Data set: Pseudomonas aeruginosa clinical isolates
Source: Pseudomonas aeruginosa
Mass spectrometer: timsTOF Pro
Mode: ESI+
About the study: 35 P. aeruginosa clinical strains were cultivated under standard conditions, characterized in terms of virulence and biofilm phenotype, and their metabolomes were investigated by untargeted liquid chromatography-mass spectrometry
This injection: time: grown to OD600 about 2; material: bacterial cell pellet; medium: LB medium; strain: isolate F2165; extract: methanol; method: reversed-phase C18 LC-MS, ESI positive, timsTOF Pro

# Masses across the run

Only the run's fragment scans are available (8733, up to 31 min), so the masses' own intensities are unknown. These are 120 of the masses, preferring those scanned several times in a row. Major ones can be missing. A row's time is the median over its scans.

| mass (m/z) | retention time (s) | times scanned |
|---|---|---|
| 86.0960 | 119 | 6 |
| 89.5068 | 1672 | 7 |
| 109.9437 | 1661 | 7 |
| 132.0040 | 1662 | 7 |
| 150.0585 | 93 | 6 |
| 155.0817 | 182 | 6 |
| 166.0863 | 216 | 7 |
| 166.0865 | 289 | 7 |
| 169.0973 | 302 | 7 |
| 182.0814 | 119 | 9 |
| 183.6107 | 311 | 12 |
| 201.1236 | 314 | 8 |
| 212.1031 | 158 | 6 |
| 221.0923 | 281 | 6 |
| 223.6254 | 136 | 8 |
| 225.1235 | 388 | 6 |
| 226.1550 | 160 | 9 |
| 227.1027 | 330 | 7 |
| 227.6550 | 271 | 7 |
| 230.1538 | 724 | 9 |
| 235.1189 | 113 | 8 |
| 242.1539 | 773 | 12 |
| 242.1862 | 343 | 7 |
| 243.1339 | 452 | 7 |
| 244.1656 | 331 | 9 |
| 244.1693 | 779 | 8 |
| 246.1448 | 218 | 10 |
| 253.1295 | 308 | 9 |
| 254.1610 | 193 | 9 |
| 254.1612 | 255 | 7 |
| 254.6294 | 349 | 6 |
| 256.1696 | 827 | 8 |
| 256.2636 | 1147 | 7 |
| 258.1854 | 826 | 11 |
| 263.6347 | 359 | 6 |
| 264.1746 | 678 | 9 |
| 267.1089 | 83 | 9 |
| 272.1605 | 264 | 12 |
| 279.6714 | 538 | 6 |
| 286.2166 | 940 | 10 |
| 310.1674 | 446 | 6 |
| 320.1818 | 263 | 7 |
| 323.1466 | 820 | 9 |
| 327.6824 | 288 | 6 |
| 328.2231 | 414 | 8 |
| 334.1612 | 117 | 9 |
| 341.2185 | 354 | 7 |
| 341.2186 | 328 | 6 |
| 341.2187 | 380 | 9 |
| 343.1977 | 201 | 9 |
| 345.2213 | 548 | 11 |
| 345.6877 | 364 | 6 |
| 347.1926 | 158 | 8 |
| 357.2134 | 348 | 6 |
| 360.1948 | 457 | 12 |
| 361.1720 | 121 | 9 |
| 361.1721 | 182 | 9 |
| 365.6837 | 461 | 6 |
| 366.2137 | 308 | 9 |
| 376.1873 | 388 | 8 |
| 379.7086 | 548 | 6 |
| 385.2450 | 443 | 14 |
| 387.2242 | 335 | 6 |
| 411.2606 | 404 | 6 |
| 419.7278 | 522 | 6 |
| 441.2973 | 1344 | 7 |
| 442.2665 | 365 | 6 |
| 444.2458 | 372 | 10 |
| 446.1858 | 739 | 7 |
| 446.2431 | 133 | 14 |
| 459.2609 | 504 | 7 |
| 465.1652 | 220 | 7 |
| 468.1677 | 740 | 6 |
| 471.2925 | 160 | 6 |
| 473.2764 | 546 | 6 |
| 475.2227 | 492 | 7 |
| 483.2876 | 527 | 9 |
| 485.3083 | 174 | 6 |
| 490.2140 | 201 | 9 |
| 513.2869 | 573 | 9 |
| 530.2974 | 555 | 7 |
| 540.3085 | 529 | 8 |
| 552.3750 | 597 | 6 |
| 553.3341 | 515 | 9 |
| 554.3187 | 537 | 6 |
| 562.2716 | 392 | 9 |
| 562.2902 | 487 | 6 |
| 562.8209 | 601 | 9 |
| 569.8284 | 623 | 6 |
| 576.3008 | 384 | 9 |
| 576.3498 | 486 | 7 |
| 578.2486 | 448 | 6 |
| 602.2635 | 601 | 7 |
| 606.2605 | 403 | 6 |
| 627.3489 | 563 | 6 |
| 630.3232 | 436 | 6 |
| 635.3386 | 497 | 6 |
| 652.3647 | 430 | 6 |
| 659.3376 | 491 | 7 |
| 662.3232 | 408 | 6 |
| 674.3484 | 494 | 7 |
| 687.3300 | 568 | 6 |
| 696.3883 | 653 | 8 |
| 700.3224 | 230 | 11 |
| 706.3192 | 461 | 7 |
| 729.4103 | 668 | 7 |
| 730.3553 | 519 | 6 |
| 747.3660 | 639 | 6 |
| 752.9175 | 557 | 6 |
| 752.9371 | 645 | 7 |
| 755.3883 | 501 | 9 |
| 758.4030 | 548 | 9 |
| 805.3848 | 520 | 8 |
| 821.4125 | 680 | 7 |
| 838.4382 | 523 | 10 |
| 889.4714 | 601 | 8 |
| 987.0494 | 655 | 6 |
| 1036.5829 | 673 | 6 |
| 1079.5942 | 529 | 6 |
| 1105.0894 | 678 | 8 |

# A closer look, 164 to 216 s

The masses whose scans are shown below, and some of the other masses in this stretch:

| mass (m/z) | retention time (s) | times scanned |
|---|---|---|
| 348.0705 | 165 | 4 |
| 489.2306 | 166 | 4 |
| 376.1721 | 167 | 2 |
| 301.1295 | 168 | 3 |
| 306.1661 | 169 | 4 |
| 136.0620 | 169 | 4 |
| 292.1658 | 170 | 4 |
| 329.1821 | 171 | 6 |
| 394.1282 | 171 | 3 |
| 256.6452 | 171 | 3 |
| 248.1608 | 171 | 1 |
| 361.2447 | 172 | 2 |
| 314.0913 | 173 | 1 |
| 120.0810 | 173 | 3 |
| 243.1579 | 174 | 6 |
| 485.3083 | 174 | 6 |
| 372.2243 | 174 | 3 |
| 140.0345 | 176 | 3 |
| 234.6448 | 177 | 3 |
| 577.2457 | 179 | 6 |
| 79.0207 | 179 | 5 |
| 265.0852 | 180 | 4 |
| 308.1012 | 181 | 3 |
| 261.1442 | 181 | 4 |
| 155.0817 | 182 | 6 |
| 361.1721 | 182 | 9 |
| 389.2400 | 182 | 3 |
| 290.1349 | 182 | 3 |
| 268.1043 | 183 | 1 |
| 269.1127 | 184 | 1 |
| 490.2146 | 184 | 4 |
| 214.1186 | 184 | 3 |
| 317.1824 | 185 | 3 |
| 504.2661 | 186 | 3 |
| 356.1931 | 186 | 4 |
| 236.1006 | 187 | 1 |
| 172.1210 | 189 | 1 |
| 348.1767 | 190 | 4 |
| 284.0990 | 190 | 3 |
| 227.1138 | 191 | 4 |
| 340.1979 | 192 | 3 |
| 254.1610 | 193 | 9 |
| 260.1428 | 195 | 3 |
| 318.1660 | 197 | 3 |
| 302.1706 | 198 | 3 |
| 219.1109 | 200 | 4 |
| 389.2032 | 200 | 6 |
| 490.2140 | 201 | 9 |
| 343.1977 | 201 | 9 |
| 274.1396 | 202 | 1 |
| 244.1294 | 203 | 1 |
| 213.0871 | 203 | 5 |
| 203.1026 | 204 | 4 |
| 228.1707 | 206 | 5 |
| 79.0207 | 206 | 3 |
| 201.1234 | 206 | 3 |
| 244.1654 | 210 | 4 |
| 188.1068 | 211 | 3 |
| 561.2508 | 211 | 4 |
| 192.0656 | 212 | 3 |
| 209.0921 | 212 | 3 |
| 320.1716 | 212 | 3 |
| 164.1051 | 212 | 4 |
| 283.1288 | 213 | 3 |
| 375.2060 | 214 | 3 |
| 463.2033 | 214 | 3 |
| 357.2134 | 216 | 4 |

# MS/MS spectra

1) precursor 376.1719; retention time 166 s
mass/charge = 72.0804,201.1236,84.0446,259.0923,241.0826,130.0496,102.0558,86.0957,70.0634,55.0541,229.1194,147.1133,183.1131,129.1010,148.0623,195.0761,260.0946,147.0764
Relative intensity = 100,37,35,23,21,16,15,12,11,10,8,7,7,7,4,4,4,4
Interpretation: Tentatively Val-Glu-Glu, CC(C)C(N)C(=O)NC(CCC(=O)O)C(=O)NC(CCC(=O)O)C(=O)O or a related isomer (C15H25N3O8, [M+H]+).
Fragment ions: m/z 259.0923 C10H15N2O6+ | m/z 241.0826 C10H13N2O5+ | m/z 229.1194 C10H17N2O4+ | m/z 201.1236 C9H17N2O3+ | m/z 195.0761 C9H11N2O3+ | m/z 183.1131 C9H15N2O2+ | m/z 147.1133 C6H15N2O2+ | m/z 130.0496 C5H8NO3+ | m/z 102.0558 C4H8NO2+ | m/z 86.0957 C5H12N+ | m/z 84.0446 C4H6NO+ | m/z 72.0804 C4H10N+ | m/z 55.0541 C4H7+
Possible structures for C15H25N3O8 [M+H]+ (probability): Val-Glu-Glu, CC(C)C(N)C(=O)NC(CCC(=O)O)C(=O)NC(CCC(=O)O)C(=O)O, p=36% | none of these, p=64%

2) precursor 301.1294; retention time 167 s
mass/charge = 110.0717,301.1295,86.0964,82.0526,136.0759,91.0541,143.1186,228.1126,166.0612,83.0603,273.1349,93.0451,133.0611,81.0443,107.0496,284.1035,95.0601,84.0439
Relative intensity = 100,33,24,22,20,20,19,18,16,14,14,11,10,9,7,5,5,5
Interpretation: C15H17N4O3+; most likely C15H16N4O3 as [M+H]+. No structure assigned. Likely class: Carboxylic acids and derivatives.
Fragment ions: m/z 301.1295 C15H17N4O3+ (precursor) | m/z 284.1035 C15H14N3O3+ (loss of NH3) | m/z 273.1349 C14H17N4O2+ (loss of CO) | m/z 228.1126 C13H14N3O+ (loss of C2H3NO2) | m/z 166.0612 C7H8N3O2+ | m/z 136.0759 C8H10NO+ | m/z 133.0611 C4H9N2O3+ | m/z 110.0717 C5H8N3+ | m/z 107.0496 C7H7O+ | m/z 95.0601 C5H7N2+ | m/z 93.0451 C5H5N2+ | m/z 91.0541 C7H7+ | m/z 86.0964 C5H12N+ | m/z 84.0439 C4H6NO+ | m/z 83.0603 C4H7N2+ | m/z 81.0443 C4H5N2+
Possible structures (probability): O=C1NC(Cc2cnc[nH]2)C(=O)NC1Cc1ccc(O)cc1 as [M+H]+ (in silico), p=19% | YH dipeptide, NC(Cc1ccc(O)cc1)C(=O)NC(Cc1cnc[nH]1)C(=O)O as [M+H-H2O]+, p=5% | none of these, p=76%

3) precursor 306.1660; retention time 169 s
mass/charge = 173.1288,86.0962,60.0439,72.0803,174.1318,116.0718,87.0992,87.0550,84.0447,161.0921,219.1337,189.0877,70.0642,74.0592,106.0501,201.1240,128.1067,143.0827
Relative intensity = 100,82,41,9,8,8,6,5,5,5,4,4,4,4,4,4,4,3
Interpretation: The ion is C12H24N3O6+. Likely class: Polypeptides. May be an in-source fragment.
Fragment ions: m/z 219.1337 C9H19N2O4+ (loss of C3H5NO2) | m/z 189.0877 C7H13N2O4+ | m/z 173.1288 C8H17N2O2+ | m/z 161.0921 C6H13N2O3+ | m/z 87.0550 C3H7N2O+ | m/z 86.0962 C5H12N+ | m/z 84.0447 C4H6NO+ | m/z 72.0803 C4H10N+ | m/z 60.0439 C2H6NO+

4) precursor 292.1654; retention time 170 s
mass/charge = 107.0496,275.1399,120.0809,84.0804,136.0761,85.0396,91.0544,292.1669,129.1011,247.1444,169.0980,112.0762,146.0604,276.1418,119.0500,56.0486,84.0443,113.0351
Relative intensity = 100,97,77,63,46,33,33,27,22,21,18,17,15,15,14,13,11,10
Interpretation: Tentative composition C15H22N3O3+.
Fragment ions: m/z 292.1669 C15H22N3O3+ (precursor) | m/z 275.1399 C15H19N2O3+ (loss of NH3) | m/z 247.1444 C14H19N2O2+ (loss of CH3NO) | m/z 169.0980 C8H13N2O2+ | m/z 146.0604 C9H8NO+ | m/z 136.0761 C8H10NO+ | m/z 120.0809 C8H10N+ | m/z 119.0500 C8H7O+ | m/z 113.0351 C4H5N2O2+ | m/z 112.0762 C6H10NO+ | m/z 107.0496 C7H7O+ | m/z 91.0544 C7H7+ | m/z 85.0396 C3H5N2O+ | m/z 84.0804 C5H10N+ | m/z 84.0443 C4H6NO+ | m/z 56.0486 C3H6N+

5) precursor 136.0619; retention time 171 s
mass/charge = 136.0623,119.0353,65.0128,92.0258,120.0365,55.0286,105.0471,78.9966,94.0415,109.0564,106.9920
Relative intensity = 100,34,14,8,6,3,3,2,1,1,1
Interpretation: The ion is C5H6N5+. A better scan would help confirm this.
Fragment ions: m/z 136.0623 C5H6N5+ (precursor) | m/z 119.0353 C5H3N4+ (loss of NH3) | m/z 65.0128 C3HN2+ (loss of C2H5N3) | m/z 55.0286 C2H3N2+ (loss of C3H3N3)

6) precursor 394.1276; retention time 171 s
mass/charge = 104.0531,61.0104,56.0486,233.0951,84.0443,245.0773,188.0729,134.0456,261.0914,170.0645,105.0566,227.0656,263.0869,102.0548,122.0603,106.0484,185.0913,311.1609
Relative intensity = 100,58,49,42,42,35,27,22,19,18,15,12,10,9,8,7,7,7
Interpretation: C14H24N3O8S+; most likely C14H23N3O8S as [M+H]+. No structure assigned.
Fragment ions: m/z 263.0869 C9H15N2O7+ | m/z 261.0914 C10H17N2O4S+ | m/z 245.0773 C9H13N2O6+ | m/z 233.0951 C9H17N2O3S+ | m/z 227.0656 C9H11N2O5+ | m/z 170.0645 C8H12NOS+ | m/z 134.0456 C4H8NO4+ | m/z 122.0603 C7H8NO+ | m/z 104.0531 C4H10NS+ | m/z 102.0548 C4H8NO2+ | m/z 84.0443 C4H6NO+ | m/z 61.0104 C2H5S+ | m/z 56.0486 C3H6N+
Possible structures for C14H23N3O8S [M+H]+ (probability): Met-Glu-Asp, CSCCC(N)C(=O)NC(CCC(=O)O)C(=O)NC(CC(=O)O)C(=O)O, p=47% | none of these, p=53%

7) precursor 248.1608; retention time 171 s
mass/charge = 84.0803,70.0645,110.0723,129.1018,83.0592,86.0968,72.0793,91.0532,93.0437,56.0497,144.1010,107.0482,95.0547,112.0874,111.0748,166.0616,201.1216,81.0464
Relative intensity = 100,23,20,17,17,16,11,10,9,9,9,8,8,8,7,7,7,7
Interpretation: Tentative composition C10H22N3O4+. Likely class: Carboxylic acids and derivatives. A better scan would help confirm this.
Fragment ions: m/z 129.1018 C6H13N2O+ | m/z 112.0874 C5H10N3+ | m/z 110.0723 C5H8N3+ | m/z 86.0968 C5H12N+ | m/z 84.0803 C5H10N+ | m/z 70.0645 C4H8N+ | m/z 56.0497 C3H6N+

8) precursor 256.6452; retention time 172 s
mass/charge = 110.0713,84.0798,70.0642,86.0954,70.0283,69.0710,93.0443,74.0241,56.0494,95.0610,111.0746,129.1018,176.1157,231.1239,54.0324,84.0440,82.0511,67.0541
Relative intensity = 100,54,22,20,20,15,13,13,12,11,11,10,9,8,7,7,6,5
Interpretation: Fragments with one fitting formula: 56.0494 C3H6N+.

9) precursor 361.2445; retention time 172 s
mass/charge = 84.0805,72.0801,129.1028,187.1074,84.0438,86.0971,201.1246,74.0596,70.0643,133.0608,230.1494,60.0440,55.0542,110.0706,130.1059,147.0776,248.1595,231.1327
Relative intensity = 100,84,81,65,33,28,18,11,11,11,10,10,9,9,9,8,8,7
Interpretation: C16H33N4O5+; most likely C16H32N4O5 as [M+H]+. No structure assigned.
Fragment ions: m/z 230.1494 C10H20N3O3+ | m/z 187.1074 C8H15N2O3+ | m/z 133.0608 C4H9N2O3+ | m/z 129.1028 C6H13N2O+ | m/z 110.0706 C5H8N3+ | m/z 86.0971 C5H12N+ | m/z 84.0805 C5H10N+ | m/z 84.0438 C4H6NO+ | m/z 74.0596 C3H8NO+ | m/z 72.0801 C4H10N+ | m/z 70.0643 C4H8N+ | m/z 60.0440 C2H6NO+ | m/z 55.0542 C4H7+

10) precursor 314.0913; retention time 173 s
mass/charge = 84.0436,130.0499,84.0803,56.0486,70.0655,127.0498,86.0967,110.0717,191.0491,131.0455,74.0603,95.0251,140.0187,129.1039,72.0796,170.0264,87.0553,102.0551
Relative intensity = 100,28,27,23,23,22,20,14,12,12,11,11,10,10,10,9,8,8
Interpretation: Tentatively 5'-Deoxy-5'-(methylsulfinyl)adenosine, C[S+]([O-])CC1OC(n2cnc3c(N)ncnc32)C(O)C1O (C11H15N5O4S, [M+H]+). Likely class: 5'-deoxyribonucleosides. A better scan would help confirm this.
Fragment ions: m/z 191.0491 C6H11N2O3S+ | m/z 170.0264 C7H8NO2S+ | m/z 131.0455 C4H7N2O3+ | m/z 130.0499 C5H8NO3+ | m/z 127.0498 C5H7N2O2+ | m/z 110.0717 C5H8N3+ | m/z 102.0551 C4H8NO2+ | m/z 95.0251 C4H3N2O+ | m/z 87.0553 C3H7N2O+ | m/z 86.0967 C5H12N+ | m/z 84.0803 C5H10N+ | m/z 84.0436 C4H6NO+ | m/z 74.0603 C3H8NO+ | m/z 70.0655 C4H8N+ | m/z 56.0486 C3H6N+
Possible structures for C11H15N5O4S [M+H]+ (probability): 5'-Deoxy-5'-(methylsulfinyl)adenosine, C[S+]([O-])CC1OC(n2cnc3c(N)ncnc32)C(O)C1O, p=62% | none of these, p=38%

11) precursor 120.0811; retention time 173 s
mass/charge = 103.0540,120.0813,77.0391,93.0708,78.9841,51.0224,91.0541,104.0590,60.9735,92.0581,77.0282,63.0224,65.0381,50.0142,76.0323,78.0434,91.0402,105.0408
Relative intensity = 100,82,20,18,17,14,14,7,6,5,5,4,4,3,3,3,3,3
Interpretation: The ion is C8H10N+. May be an in-source fragment.
Fragment ions: m/z 120.0813 C8H10N+ (precursor) | m/z 103.0540 C8H7+ (loss of NH3) | m/z 93.0708 C7H9+ (loss of HCN) | m/z 91.0541 C7H7+ (loss of CH3N) | m/z 77.0391 C6H5+ (loss of C2H5N) | m/z 51.0224 C4H3+ (loss of C4H7N)

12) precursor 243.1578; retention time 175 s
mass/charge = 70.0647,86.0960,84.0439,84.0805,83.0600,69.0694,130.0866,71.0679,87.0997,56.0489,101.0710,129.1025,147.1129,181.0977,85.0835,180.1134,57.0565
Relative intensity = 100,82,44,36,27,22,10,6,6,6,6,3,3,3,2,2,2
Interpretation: Fragments with one fitting formula: 86.0960 C5H12N+, 84.0805 C5H10N+, 83.0600 C4H7N2+, 70.0647 C4H8N+, 69.0694 C5H9+, 56.0489 C3H6N+. Commonly read as 86.0960 (leucine or isoleucine immonium), 84.0805 (lysine or pipecolate immonium), 70.0647 (proline immonium), though other structures fit.

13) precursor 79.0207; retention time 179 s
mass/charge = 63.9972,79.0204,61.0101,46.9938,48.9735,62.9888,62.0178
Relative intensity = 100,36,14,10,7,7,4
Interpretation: [M+H]+ of C2H6OS, probably Dimethyl sulfoxide, C[S+](C)[O-].
Fragment ions: m/z 79.0204 C2H7OS+ (precursor) | m/z 61.0101 C2H5S+ (loss of H2O) | m/z 48.9735 HOS+ (loss of C2H6)
Possible structures for C2H6OS [M+H]+ (probability): Dimethyl sulfoxide, C[S+](C)[O-], p=78% | none of these, p=22%

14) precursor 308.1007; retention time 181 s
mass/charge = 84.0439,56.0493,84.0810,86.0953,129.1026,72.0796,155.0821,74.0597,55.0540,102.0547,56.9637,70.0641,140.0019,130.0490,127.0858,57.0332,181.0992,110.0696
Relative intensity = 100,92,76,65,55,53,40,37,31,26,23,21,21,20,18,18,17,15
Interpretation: Candidate ion formulas, none certain: C10H19N3O6P+ 0.20. Fragments with one fitting formula: 155.0821 C7H11N2O2+, 129.1026 C6H13N2O+, 102.0547 C4H8NO2+, 84.0810 C5H10N+, 84.0439 C4H6NO+, 74.0597 C3H8NO+, 57.0332 C3H5O+, 56.0493 C3H6N+, 55.0540 C4H7+. Commonly read as 84.0810 (lysine or pipecolate immonium), 84.0439 (glutamate or glutamine fragment), though other structures fit.

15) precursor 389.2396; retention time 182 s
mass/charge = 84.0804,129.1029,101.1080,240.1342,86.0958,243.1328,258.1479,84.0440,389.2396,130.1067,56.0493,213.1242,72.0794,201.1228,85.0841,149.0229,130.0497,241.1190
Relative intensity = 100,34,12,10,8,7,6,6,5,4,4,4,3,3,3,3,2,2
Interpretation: C17H33N4O6+; most likely C17H32N4O6 as [M+H]+. No structure assigned.
Fragment ions: m/z 389.2396 C17H33N4O6+ (precursor) | m/z 240.1342 C11H18N3O3+ | m/z 129.1029 C6H13N2O+ | m/z 101.1080 C5H13N2+ | m/z 86.0958 C5H12N+ | m/z 84.0804 C5H10N+ | m/z 84.0440 C4H6NO+
Possible structures for C17H32N4O6 [M+H]+ (probability): Lys-Glu-Ile, CCC(C)C(NC(=O)C(CCC(=O)O)NC(=O)C(N)CCCCN)C(=O)O, p=8% | Lys-Glu-Leu, CC(C)CC(NC(=O)C(CCC(=O)O)NC(=O)C(N)CCCCN)C(=O)O, p=8% | none of these, p=84%

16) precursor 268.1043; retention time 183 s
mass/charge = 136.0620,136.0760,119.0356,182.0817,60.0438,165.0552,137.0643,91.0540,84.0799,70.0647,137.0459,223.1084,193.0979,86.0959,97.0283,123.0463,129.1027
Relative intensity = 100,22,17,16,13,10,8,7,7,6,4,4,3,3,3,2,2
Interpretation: Likely Adenosine, Nc1ncnc2c1ncn2C1OC(CO)C(O)C1O or a close isomer (C10H13N5O4, [M+H]+).
Fragment ions: m/z 137.0459 C5H5N4O+ | m/z 136.0760 C8H10NO+ | m/z 136.0620 C5H6N5+ | m/z 119.0356 C5H3N4+ | m/z 91.0540 C7H7+ | m/z 84.0799 C5H10N+ | m/z 70.0647 C4H8N+ | m/z 60.0438 C2H6NO+
Possible structures for C10H13N5O4 [M+H]+ (probability): Adenosine, Nc1ncnc2c1ncn2C1OC(CO)C(O)C1O, p=44% | Nc1nncc2c1ncn2C1(O)C(O)COC1CO, p=10% | none of these, p=46%

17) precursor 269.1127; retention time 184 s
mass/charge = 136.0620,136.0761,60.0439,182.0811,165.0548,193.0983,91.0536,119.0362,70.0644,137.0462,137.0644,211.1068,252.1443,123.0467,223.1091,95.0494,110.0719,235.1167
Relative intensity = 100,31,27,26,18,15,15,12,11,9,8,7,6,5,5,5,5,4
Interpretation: The ion is C12H17N2O5+. Likely class: Carboxylic acids and derivatives.
Fragment ions: m/z 193.0983 C10H13N2O2+ (loss of C2H4O3) | m/z 182.0811 C9H12NO3+ (loss of C3H5NO2) | m/z 165.0548 C9H9O3+ | m/z 136.0761 C8H10NO+ | m/z 119.0362 C7H5NO+• | m/z 95.0494 C6H7O+ | m/z 91.0536 C7H7+ | m/z 70.0644 C4H8N+ | m/z 60.0439 C2H6NO+

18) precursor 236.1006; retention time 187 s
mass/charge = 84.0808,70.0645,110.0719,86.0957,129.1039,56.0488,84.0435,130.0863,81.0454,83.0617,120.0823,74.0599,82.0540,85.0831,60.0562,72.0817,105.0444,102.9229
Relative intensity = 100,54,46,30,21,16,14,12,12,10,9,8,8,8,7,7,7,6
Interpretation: C9H15N3NaO3+; most likely C9H15N3O3 as [M+Na]+. No structure assigned. Likely class: Carboxylic acids and derivatives. Another ion of the same compound would help confirm this.
Fragment ions: m/z 130.0863 C6H12NO2+ | m/z 110.0719 C5H8N3+ | m/z 105.0444 C6H5N2+ | m/z 86.0957 C5H12N+ | m/z 84.0808 C5H10N+ | m/z 84.0435 C4H6NO+ | m/z 81.0454 C4H5N2+ | m/z 74.0599 C3H8NO+ | m/z 72.0817 C4H10N+ | m/z 70.0645 C4H8N+ | m/z 56.0488 C3H6N+

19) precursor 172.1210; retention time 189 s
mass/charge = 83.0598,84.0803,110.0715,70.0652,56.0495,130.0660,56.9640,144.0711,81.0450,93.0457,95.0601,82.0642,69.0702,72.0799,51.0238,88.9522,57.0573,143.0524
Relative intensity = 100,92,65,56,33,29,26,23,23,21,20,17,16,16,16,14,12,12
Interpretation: Fragments with one fitting formula: 110.0715 C5H8N3+, 81.0450 C4H5N2+. Commonly read as 110.0715 (histidine immonium), though other structures fit.

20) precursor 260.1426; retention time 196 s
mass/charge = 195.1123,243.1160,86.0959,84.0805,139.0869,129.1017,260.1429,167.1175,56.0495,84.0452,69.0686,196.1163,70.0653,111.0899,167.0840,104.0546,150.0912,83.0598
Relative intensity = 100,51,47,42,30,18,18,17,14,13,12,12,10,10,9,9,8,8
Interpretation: C11H22N3O2S+; most likely C11H21N3O2S as [M+H]+. No structure assigned.
Fragment ions: m/z 260.1429 C11H22N3O2S+ (precursor) | m/z 243.1160 C11H19N2O2S+ (loss of NH3) | m/z 195.1123 C10H15N2O2+ | m/z 167.1175 C9H15N2O+ (loss of C2H7NOS) | m/z 150.0912 C9H12NO+ | m/z 139.0869 C7H11N2O+ | m/z 129.1017 C6H13N2O+ | m/z 86.0959 C5H12N+ | m/z 84.0805 C5H10N+ | m/z 84.0452 C4H6NO+ | m/z 83.0598 C4H7N2+ | m/z 70.0653 C4H8N+ | m/z 56.0495 C3H6N+
Possible structures for C11H21N3O2S [M+H]+ (probability): CSCCC1NC(=O)C(CCCCN)NC1=O (in silico), p=10% | none of these, p=90%

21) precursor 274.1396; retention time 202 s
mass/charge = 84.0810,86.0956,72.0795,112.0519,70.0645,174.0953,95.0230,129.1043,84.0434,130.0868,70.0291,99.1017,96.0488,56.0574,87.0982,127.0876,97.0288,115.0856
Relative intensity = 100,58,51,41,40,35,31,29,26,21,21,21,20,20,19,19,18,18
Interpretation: Tentative composition C11H20N3O5+. Likely class: Carboxylic acids and derivatives.
Fragment ions: m/z 130.0868 C6H12NO2+ | m/z 127.0876 C6H11N2O+ | m/z 97.0288 C5H5O2+ | m/z 86.0956 C5H12N+ | m/z 84.0810 C5H10N+ | m/z 70.0645 C4H8N+ | m/z 70.0291 C3H4NO+

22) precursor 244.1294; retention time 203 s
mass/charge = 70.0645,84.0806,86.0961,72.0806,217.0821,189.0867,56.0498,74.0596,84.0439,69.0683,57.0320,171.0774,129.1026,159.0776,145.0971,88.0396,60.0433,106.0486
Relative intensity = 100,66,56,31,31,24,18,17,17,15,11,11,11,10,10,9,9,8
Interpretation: C10H18N3O4+; most likely C10H17N3O4 as [M+H]+. No structure assigned. Likely class: Carboxylic acids and derivatives.
Fragment ions: m/z 189.0867 C7H13N2O4+ (loss of C3H5N) | m/z 171.0774 C7H11N2O3+ (loss of C3H7NO) | m/z 159.0776 C6H11N2O3+ (loss of C4H7NO) | m/z 145.0971 C6H13N2O2+ (loss of C4H5NO2) | m/z 129.1026 C6H13N2O+ | m/z 88.0396 C3H6NO2+ | m/z 86.0961 C5H12N+ | m/z 84.0806 C5H10N+ | m/z 84.0439 C4H6NO+ | m/z 74.0596 C3H8NO+ | m/z 72.0806 C4H10N+ | m/z 70.0645 C4H8N+ | m/z 56.0498 C3H6N+
Possible structures for C10H17N3O4 [M+H]+ (probability): Pro-Gln, NC(=O)CCC(NC(=O)C1CCCN1)C(=O)O, p=6% | 3-acetamido-2-(pyrrolidine-2-carbonylamino)propanoic acid, CC(=O)NCC(NC(=O)C1CCCN1)C(=O)O, p=5% | none of these, p=89%

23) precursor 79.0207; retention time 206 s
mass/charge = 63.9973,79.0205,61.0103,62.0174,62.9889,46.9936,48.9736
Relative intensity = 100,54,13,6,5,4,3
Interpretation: [M+H]+ of C2H6OS, probably Dimethyl sulfoxide, C[S+](C)[O-].
Fragment ions: m/z 79.0205 C2H7OS+ (precursor) | m/z 61.0103 C2H5S+ (loss of H2O)
Possible structures for C2H6OS [M+H]+ (probability): Dimethyl sulfoxide, C[S+](C)[O-], p=78% | none of these, p=22%

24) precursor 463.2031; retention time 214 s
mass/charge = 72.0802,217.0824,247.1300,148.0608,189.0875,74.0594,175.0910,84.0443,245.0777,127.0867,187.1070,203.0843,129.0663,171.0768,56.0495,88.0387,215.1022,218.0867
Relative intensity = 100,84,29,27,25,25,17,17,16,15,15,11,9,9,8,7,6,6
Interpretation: C18H31N4O10+; most likely C18H30N4O10 as [M+H]+. No structure assigned. Likely class: Polypeptides.
Fragment ions: m/z 247.1300 C10H19N2O5+ | m/z 245.0777 C9H13N2O6+ | m/z 217.0824 C8H13N2O5+ | m/z 215.1022 C9H15N2O4+ | m/z 189.0875 C7H13N2O4+ | m/z 187.1070 C8H15N2O3+ | m/z 171.0768 C7H11N2O3+ | m/z 148.0608 C5H10NO4+ | m/z 129.0663 C5H9N2O2+ | m/z 127.0867 C6H11N2O+ | m/z 88.0387 C3H6NO2+ | m/z 84.0443 C4H6NO+ | m/z 74.0594 C3H8NO+ | m/z 72.0802 C4H10N+ | m/z 56.0495 C3H6N+

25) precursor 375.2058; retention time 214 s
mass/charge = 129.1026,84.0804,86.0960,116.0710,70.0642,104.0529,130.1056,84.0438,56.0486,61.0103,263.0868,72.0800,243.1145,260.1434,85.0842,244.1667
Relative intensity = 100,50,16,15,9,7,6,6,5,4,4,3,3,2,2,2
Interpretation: C16H31N4O4S+; most likely C16H30N4O4S as [M+H]+. No structure assigned. Likely class: Carboxylic acids and derivatives.
Fragment ions: m/z 129.1026 C6H13N2O+ | m/z 116.0710 C5H10NO2+ | m/z 104.0529 C4H10NS+ | m/z 86.0960 C5H12N+ | m/z 84.0804 C5H10N+ | m/z 84.0438 C4H6NO+ | m/z 61.0103 C2H5S+ | m/z 56.0486 C3H6N+
Possible structures for C16H30N4O4S [M+H]+ (probability): Met-Lys-Pro, CSCCC(N)C(=O)NC(CCCCN)C(=O)N1CCCC1C(=O)O, p=47% | Lys-Met-Pro, CSCCC(NC(=O)C(N)CCCCN)C(=O)N1CCCC1C(=O)O, p=4% | none of these, p=49%

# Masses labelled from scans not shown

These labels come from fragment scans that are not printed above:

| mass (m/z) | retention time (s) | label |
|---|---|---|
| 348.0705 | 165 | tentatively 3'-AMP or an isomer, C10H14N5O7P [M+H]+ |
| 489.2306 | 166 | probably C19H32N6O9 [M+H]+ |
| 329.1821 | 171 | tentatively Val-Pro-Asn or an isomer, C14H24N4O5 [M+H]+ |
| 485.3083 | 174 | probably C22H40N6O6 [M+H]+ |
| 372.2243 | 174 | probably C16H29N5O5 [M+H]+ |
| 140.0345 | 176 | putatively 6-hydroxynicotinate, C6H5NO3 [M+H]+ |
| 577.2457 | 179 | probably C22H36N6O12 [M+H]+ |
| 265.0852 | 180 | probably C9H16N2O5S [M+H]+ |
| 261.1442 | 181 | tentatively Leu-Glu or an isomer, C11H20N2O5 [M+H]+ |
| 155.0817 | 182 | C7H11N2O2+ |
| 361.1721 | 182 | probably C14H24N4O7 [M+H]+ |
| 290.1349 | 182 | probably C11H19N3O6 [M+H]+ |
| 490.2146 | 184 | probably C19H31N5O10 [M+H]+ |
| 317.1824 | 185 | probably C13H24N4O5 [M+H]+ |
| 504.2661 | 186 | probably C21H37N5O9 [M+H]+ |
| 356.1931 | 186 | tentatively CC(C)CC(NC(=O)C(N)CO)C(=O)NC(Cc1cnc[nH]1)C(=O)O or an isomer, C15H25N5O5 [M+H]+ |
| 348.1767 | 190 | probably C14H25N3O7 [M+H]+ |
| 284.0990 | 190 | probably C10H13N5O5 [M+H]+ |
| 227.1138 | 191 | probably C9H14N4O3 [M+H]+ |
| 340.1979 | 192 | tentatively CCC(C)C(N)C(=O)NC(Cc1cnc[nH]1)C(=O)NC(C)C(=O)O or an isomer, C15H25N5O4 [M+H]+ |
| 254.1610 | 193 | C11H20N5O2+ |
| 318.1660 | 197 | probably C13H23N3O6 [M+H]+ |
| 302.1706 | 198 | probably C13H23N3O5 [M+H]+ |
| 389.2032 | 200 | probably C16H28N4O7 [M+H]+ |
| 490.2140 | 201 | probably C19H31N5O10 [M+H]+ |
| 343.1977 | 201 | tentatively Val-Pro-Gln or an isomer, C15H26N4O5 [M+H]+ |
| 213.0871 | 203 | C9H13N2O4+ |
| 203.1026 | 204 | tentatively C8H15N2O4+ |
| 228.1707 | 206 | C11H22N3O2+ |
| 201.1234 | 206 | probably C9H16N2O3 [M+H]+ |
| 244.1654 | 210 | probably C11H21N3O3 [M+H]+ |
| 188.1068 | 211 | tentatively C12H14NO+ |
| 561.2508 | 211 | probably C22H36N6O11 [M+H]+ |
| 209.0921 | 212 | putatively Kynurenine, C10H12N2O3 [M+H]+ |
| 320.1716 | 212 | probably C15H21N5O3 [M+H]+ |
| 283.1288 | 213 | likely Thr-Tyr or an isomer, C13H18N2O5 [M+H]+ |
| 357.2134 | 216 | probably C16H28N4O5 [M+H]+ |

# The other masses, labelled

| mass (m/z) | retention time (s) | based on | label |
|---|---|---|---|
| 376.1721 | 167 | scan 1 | tentatively Val-Glu-Glu or an isomer, C15H25N3O8 [M+H]+ |
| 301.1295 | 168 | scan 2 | probably C15H16N4O3 [M+H]+ |
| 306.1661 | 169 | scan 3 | C12H24N3O6+ |
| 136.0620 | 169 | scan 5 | probably C5H6N5+ |
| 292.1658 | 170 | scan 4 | tentatively C15H22N3O3+ |
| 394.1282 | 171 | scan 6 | probably C14H23N3O8S [M+H]+ |
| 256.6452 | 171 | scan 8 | unassigned |
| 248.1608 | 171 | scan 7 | tentatively C10H22N3O4+ |
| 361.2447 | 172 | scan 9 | probably C16H32N4O5 [M+H]+ |
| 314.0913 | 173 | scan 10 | tentatively 5'-Deoxy-5'-(methylsulfinyl)adenosine, C11H15N5O4S [M+H]+ |
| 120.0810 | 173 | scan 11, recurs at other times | C8H10N+ (perhaps background, or a peak's tail) |
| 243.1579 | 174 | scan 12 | unassigned |
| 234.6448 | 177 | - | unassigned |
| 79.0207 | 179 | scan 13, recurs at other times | likely Dimethyl sulfoxide, C2H6OS [M+H]+, usually a lab contaminant (perhaps background, or a peak's tail) |
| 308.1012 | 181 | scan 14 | unassigned |
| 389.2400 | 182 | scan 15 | probably C17H32N4O6 [M+H]+ |
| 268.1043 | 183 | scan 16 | likely Adenosine or an isomer, C10H13N5O4 [M+H]+ |
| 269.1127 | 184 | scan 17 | C12H17N2O5+ |
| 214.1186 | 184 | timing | probably [M+H]+ of the molecule that gives 236.1006 (C9H15N3O3) |
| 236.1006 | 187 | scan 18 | probably C9H15N3O3 [M+Na]+ |
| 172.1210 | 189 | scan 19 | unassigned |
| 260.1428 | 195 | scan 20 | probably C11H21N3O2S [M+H]+ |
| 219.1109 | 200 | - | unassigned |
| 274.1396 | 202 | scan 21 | tentatively C11H20N3O5+ |
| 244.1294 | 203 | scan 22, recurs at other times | probably C10H17N3O4 [M+H]+ (perhaps background, or a peak's tail) |
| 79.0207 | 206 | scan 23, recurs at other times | likely Dimethyl sulfoxide, C2H6OS [M+H]+, usually a lab contaminant (perhaps background, or a peak's tail) |
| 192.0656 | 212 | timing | probably [M+H-NH3]+ of the molecule that gives 209.0921 (putatively Kynurenine) |
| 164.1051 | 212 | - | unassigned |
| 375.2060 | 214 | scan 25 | probably C16H30N4O4S [M+H]+ |
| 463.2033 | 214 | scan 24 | probably C18H30N4O10 [M+H]+ |

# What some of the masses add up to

- At 187 s, 2 masses probably come from one molecule, C9H15N3O3: 236.1006 [M+Na]+ and 214.1186 [M+H]+.
- At 212 s, 2 masses probably come from one molecule, putatively Kynurenine (C10H12N2O3): 209.0921 [M+H]+ and 192.0656 [M+H-NH3]+.